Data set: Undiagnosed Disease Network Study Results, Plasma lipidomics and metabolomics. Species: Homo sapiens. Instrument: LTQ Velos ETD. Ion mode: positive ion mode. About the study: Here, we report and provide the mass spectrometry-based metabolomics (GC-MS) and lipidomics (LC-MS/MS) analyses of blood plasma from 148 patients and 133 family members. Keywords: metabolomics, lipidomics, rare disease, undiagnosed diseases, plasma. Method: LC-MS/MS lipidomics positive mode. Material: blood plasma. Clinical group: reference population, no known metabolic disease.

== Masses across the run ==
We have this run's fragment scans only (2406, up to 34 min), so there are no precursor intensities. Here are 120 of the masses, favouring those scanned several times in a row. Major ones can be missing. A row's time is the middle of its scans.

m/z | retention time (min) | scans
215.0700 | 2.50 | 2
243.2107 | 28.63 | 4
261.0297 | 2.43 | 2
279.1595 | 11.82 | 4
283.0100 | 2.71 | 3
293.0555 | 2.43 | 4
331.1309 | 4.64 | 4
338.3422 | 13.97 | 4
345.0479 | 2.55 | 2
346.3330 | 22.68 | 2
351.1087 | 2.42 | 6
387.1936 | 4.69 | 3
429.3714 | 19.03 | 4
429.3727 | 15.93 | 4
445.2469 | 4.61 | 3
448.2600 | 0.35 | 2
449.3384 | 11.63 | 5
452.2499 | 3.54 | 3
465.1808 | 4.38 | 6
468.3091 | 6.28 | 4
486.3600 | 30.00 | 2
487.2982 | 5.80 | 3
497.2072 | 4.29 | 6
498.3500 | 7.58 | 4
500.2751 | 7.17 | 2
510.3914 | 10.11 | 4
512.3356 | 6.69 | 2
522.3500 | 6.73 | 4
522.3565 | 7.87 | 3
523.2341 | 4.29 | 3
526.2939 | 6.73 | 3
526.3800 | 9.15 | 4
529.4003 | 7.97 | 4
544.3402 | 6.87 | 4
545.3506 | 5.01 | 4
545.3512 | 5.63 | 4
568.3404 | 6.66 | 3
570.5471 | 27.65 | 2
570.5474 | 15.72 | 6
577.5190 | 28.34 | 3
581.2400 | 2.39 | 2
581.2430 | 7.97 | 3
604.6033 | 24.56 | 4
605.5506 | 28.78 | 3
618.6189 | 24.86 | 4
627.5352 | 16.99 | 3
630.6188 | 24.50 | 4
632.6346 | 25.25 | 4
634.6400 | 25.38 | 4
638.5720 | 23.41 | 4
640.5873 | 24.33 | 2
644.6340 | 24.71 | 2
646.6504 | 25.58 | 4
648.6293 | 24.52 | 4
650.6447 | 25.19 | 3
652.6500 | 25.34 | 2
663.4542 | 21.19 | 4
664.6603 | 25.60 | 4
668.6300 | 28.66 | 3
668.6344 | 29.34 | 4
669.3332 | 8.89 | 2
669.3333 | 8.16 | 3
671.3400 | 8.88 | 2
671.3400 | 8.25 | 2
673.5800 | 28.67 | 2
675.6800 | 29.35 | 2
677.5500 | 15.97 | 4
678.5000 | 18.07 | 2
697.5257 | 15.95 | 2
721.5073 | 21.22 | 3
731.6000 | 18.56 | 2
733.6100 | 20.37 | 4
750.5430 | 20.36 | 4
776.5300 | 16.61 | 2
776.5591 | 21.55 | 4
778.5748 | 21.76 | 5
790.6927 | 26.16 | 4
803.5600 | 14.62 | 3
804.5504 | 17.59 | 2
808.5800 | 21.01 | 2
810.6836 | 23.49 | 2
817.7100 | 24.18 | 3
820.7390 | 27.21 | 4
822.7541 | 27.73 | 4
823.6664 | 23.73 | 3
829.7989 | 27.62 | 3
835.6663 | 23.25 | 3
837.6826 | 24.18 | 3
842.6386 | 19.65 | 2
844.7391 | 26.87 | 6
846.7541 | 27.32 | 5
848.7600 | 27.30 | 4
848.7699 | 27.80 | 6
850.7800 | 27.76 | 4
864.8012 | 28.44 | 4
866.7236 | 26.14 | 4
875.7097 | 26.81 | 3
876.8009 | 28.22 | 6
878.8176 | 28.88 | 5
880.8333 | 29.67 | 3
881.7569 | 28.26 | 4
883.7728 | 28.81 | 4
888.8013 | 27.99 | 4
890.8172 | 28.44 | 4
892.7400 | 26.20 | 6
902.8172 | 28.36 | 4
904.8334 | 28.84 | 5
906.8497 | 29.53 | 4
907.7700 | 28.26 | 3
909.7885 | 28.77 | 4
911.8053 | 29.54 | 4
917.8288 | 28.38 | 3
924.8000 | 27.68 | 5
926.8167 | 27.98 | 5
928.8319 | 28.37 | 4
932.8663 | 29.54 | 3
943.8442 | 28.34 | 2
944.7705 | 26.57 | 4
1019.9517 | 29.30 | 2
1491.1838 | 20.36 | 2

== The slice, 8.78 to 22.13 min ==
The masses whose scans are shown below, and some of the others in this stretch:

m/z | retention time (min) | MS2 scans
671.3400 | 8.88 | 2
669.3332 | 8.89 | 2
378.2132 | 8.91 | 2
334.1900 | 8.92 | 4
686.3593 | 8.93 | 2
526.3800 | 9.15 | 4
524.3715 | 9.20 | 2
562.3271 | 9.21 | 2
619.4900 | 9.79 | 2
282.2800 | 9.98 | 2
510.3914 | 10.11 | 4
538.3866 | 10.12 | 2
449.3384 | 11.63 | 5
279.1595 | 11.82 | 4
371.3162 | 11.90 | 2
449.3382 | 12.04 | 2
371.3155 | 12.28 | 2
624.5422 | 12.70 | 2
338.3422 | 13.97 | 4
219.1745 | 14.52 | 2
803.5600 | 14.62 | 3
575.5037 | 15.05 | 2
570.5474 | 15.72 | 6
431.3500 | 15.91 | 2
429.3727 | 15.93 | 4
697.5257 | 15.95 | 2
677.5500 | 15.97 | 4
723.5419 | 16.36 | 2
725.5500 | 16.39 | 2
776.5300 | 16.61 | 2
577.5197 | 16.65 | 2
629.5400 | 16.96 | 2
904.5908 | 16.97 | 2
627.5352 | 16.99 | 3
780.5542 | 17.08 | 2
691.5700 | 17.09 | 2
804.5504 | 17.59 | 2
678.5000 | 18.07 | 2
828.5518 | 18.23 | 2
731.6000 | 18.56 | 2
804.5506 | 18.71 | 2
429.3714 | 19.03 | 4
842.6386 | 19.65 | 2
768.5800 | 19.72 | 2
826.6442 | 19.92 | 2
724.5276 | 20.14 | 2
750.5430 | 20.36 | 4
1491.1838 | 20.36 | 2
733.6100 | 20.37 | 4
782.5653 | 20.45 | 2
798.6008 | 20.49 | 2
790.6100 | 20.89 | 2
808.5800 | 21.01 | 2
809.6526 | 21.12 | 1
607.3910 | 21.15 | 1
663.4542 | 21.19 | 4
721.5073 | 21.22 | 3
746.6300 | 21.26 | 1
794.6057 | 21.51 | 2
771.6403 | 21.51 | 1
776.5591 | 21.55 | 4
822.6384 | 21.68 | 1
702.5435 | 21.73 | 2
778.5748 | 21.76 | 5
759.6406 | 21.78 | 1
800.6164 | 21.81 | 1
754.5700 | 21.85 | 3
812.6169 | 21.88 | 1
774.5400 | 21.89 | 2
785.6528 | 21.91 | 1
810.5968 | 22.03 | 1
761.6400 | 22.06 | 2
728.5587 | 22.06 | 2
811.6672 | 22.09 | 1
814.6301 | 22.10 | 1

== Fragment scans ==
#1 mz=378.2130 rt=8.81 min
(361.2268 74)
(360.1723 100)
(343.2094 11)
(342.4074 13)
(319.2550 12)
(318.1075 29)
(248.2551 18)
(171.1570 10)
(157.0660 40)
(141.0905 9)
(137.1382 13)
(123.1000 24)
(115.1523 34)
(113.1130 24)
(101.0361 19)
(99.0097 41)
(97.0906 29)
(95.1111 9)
Tentative composition C17H32NO8+. This scan alone may not settle the call. Much of the strong signal is not assigned to this ion.

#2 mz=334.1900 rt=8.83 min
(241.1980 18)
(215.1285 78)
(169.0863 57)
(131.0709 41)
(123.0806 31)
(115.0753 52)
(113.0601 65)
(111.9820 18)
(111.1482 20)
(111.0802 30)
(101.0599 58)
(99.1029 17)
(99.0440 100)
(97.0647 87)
Low-mass fragments fit 131.0709 C6H11O3+, 123.0806 C8H11O+, 113.0601 C6H9O2+, 101.0599 C5H9O2+. No formula scored well. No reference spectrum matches.

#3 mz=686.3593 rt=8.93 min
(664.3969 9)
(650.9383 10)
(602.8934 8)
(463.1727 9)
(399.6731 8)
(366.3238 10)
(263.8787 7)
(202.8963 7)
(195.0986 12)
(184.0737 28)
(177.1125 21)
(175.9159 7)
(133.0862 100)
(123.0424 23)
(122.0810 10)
Low-mass fragments fit 133.0862 C6H13O3+, 122.0810 C4H12NO3+. No formula scored well. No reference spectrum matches.

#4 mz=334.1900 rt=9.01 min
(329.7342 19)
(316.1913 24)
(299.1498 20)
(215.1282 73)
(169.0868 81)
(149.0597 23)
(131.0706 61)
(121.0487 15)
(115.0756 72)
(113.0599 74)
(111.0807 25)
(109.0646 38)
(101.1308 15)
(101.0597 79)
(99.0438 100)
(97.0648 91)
Low-mass fragments fit 169.0868 C9H13O3+, 131.0706 C6H11O3+, 115.0756 C6H11O2+, 113.0599 C6H9O2+, 111.0807 C7H11O+. No formula scored well. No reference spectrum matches.

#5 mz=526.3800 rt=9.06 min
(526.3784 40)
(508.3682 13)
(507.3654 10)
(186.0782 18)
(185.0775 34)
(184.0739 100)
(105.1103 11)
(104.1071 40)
Tentative composition C26H55NO7P+. The selected precursor is its M+2 isotope peak.

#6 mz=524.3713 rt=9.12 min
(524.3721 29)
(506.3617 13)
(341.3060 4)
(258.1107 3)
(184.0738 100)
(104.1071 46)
Fragments are those of a lysophosphatidylcholine. Mass fits LPC 18:0, C26H54NO7P, as [M+H]+.
Peaks:
- 104.1071 C5H14NO+
- 184.0738 C5H15NO4P+
- 506.3617 C26H53NO6P+ loss of H2O
- 524.3721 C26H55NO7P+ (precursor)

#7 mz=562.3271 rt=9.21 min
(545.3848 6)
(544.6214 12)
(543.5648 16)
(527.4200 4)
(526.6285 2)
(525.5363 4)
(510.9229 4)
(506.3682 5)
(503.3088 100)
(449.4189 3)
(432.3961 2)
Appears at about the same time as scan 6, and together they fit one molecule, C26H54NO7P, as [M+H]+ there and [M+K]+ here. That would make the ion C26H54KNO7P+.

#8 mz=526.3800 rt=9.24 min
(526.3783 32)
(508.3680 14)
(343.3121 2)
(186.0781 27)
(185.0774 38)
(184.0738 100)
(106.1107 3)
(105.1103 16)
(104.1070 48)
Tentative composition C26H55NO7P+. The selected precursor is its M+2 isotope peak.

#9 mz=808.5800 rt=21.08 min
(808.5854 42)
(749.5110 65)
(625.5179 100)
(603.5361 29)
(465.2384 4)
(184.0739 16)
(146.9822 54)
Tentative composition C44H84NNaO8P+.
Peaks:
- 146.9822 C2H5NaO4P+
- 749.5110 C41H75NaO8P+ loss of C3H9N
- 808.5854 C44H84NNaO8P+ (precursor)

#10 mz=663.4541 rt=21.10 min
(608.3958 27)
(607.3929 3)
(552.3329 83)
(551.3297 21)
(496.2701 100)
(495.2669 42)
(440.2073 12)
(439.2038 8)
[M+H]+ of C42H63O4P, probably Tris(2,4-di-tert-butylphenyl)phosphate, CC(C)(C)c1ccc(OP(=O)(Oc2ccc(C(C)(C)C)cc2C(C)(C)C)Oc2ccc(C(C)(C)C)cc2C(C)(C)C)c(C(C)(C)C)c1.

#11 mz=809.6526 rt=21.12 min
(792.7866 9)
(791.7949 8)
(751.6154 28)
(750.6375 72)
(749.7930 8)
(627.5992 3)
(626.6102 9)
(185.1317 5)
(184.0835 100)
Probably SM 42:4;O2, C47H89N2O6P, as [M+H]+. This scan alone may not settle the call.
Peaks:
- 184.0835 C8H12N2O3+•
- 185.1317 C14H17+
- 750.6375 C45H87N2O4P+•
- 751.6154 C44H84N2O5P+ loss of C3H6O

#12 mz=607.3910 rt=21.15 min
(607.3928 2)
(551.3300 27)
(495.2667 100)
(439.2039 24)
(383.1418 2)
Ion C38H56O4P+, likely [M+H]+ of C38H55O4P; structure open.
Peaks:
- 439.2039 C26H32O4P+
- 495.2667 C30H40O4P+
- 551.3300 C34H48O4P+ loss of C4H8
- 607.3928 C38H56O4P+ (precursor)
Structure candidates for C38H55O4P [M+H]+, most likely first:
- CC(C)(C)c1ccc(OP(=O)(Oc2ccc(C(C)(C)C)cc2C(C)(C)C)Oc2ccc(C(C)(C)C)cc2C(C)(C)C)cc1 (in silico) (16%)
- (2-tert-butylphenyl) bis(2,4-ditert-butylphenyl) phosphate, CC(C)(C)c1ccc(OP(=O)(Oc2ccccc2C(C)(C)C)Oc2ccc(C(C)(C)C)cc2C(C)(C)C)c(C(C)(C)C)c1 (4%)
- not listed (80%)

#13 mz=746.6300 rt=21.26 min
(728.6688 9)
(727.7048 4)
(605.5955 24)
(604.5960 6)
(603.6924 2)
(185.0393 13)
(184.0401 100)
Tentative composition C42H86N2O6P+. The selected precursor is its M+1 isotope peak.

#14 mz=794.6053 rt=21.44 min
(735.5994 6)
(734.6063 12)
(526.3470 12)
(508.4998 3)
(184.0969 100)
Tentatively the lipid PC 38:3 (C46H86NO8P, [M+H-H2O]+).
Peaks:
- 184.0969 C9H14NO3+

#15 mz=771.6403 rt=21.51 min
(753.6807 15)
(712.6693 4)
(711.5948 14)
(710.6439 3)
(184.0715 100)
Tentative composition C44H88N2O6P+. This scan alone may not settle the call.

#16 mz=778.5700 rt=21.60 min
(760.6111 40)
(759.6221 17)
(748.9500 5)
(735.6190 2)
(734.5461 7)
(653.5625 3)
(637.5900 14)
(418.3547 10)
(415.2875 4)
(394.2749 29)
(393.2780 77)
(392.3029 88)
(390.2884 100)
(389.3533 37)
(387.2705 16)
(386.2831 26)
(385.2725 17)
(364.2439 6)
Tentative composition C45H81NO7P+. This scan alone may not settle the call.
Peaks:
- 387.2705 C28H35O+
- 394.2749 C26H36NO2+
- 637.5900 C44H77O2+
- 734.5461 C43H77NO6P+ loss of C2H4O

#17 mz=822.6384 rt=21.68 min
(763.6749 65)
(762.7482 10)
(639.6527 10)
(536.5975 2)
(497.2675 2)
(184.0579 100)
Tentative composition C48H89NO7P+. This scan alone may not settle the call.

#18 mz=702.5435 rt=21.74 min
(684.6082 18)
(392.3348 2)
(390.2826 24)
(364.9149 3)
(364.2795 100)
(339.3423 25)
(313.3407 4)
Tentative composition C39H77NO7P+. This scan alone may not settle the call.

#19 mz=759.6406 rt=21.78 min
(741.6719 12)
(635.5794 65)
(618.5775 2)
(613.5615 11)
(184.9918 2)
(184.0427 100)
Tentative composition C43H88N2O6P+. This scan alone may not settle the call.

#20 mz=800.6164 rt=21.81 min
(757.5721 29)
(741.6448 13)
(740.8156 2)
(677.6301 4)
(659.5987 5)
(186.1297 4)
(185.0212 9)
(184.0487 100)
Tentative composition C45H87NO8P+.

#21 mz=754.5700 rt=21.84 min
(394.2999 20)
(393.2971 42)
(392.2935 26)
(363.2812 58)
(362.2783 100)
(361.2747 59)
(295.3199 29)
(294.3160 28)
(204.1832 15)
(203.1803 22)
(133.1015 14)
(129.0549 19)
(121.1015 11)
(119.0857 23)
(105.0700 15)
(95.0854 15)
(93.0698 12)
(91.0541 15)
Low-mass fragments fit 133.1015 C10H13+, 129.0549 C6H9O3+, 121.1015 C9H13+, 119.0857 C9H11+, 105.0700 C8H9+, 95.0854 C7H11+, 93.0698 C7H9+, 91.0541 C7H7+. No formula scored well. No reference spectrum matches.

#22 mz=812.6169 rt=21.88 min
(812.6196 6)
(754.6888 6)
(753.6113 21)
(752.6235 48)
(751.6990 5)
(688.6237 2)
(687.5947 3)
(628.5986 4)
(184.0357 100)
Composition C46H87NO8P+; not identified further. This scan alone may not settle the call.

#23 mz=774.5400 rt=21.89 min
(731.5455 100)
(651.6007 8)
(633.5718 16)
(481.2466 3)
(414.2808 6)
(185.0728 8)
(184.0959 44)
Tentative composition C43H78NNaO7P+. This scan alone may not settle the call. Much of the strong signal is not assigned to this ion.

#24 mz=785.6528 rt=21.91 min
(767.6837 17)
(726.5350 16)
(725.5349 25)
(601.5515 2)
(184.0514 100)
Probably SM 40:2;O2, C45H89N2O6P, as [M+H]+.
Peaks:
- 184.0514 C12H8O2+•

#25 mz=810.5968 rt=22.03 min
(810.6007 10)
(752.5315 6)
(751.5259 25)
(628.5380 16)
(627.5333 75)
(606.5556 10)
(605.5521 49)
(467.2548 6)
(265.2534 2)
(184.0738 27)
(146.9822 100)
Composition C44H86NNaO8P+; not identified further. This scan alone may not settle the call.
Peaks:
- 146.9822 C2H5NaO4P+
- 467.2548 C23H41NaO6P+
- 605.5521 C39H73O4+
- 751.5259 C41H77NaO8P+ loss of C3H9N
- 810.6007 C44H86NNaO8P+ (precursor)

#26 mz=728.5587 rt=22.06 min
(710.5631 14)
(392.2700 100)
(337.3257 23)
Tentative composition C41H79NO7P+.

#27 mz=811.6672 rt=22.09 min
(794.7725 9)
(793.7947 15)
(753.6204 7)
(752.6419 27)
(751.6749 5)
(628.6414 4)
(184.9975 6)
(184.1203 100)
Probably SM 42:3;O2, C47H91N2O6P, as [M+H]+. This scan alone may not settle the call.
Peaks:
- 753.6204 C45H86O6P+ loss of C2H6N2

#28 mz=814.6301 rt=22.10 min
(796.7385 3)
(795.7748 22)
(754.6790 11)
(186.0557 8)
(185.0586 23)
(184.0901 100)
Tentative composition C46H89NO8P+. This scan alone may not settle the call.

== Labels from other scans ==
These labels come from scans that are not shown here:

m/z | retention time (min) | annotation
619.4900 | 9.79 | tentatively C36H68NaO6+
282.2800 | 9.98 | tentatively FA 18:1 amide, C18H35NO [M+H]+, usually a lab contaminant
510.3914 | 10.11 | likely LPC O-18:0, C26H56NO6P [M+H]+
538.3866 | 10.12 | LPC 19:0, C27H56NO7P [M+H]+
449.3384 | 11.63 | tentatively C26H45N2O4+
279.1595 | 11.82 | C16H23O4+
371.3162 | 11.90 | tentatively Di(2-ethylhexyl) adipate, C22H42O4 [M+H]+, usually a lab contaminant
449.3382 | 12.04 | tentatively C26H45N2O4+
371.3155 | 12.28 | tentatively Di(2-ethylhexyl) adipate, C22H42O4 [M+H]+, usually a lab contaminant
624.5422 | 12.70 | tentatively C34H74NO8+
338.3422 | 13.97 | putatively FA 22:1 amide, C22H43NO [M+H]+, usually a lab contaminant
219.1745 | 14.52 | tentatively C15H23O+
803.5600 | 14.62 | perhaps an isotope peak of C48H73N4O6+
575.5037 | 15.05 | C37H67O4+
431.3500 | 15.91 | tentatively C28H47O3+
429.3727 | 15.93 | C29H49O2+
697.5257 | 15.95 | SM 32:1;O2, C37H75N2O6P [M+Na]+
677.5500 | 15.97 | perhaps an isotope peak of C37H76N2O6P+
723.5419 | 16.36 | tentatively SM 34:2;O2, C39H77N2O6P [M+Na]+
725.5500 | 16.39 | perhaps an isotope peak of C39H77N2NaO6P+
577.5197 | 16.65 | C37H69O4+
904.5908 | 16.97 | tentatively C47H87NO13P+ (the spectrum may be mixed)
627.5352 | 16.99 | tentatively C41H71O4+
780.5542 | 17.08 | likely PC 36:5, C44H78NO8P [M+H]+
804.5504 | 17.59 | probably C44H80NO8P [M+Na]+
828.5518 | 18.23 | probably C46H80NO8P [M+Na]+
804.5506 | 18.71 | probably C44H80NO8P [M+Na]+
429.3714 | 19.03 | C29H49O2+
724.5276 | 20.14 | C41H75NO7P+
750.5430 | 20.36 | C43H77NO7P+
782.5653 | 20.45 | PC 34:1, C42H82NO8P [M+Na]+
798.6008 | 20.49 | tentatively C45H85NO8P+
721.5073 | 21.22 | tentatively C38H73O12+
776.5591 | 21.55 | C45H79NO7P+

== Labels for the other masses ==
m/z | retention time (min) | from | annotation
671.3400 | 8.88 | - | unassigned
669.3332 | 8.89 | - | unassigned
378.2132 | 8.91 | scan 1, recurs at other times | tentatively C17H32NO8+ (the spectrum may be mixed) (perhaps background, or a peak's tail)
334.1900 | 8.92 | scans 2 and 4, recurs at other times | unassigned (perhaps background, or a peak's tail)
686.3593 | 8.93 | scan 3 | unassigned
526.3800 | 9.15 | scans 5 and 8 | perhaps an isotope peak of C26H55NO7P+
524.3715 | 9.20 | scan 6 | LPC 18:0, C26H54NO7P [M+H]+
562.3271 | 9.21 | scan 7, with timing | probably [M+K]+ of the molecule that gives 524.3715 (LPC 18:0)
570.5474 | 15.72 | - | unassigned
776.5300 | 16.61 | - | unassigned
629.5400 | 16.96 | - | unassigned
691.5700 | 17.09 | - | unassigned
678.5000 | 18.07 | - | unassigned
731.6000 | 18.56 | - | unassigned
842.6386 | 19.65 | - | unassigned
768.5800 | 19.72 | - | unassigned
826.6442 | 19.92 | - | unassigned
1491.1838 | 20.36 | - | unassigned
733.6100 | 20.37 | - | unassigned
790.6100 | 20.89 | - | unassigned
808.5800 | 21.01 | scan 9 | tentatively C44H84NNaO8P+
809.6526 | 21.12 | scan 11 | likely SM 42:4;O2, C47H89N2O6P [M+H]+
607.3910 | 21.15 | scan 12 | probably C38H55O4P [M+H]+
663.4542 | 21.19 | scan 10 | likely Tris(2,4-di-tert-butylphenyl)phosphate, C42H63O4P [M+H]+, usually a lab contaminant
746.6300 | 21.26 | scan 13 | perhaps an isotope peak of C42H86N2O6P+
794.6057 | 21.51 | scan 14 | tentatively PC 38:3, C46H86NO8P [M+H-H2O]+
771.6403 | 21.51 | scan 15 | tentatively C44H88N2O6P+
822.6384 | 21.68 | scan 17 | tentatively C48H89NO7P+
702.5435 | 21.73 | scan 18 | tentatively C39H77NO7P+
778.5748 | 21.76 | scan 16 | tentatively C45H81NO7P+
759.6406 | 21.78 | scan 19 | tentatively C43H88N2O6P+
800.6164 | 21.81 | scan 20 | tentatively C45H87NO8P+
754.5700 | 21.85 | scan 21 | unassigned
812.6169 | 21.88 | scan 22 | probably C46H87NO8P+
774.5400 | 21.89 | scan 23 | tentatively C43H78NNaO7P+ (the spectrum may be mixed)
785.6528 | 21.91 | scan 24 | likely SM 40:2;O2, C45H89N2O6P [M+H]+
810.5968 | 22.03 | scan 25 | probably C44H86NNaO8P+
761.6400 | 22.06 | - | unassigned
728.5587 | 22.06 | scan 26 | tentatively C41H79NO7P+
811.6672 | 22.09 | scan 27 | likely SM 42:3;O2, C47H91N2O6P [M+H]+
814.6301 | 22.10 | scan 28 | tentatively C46H89NO8P+

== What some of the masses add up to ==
- At 9.20 min, 2 masses probably come from one molecule, LPC 18:0 (C26H54NO7P): 524.3715 [M+H]+ and 562.3271 [M+K]+.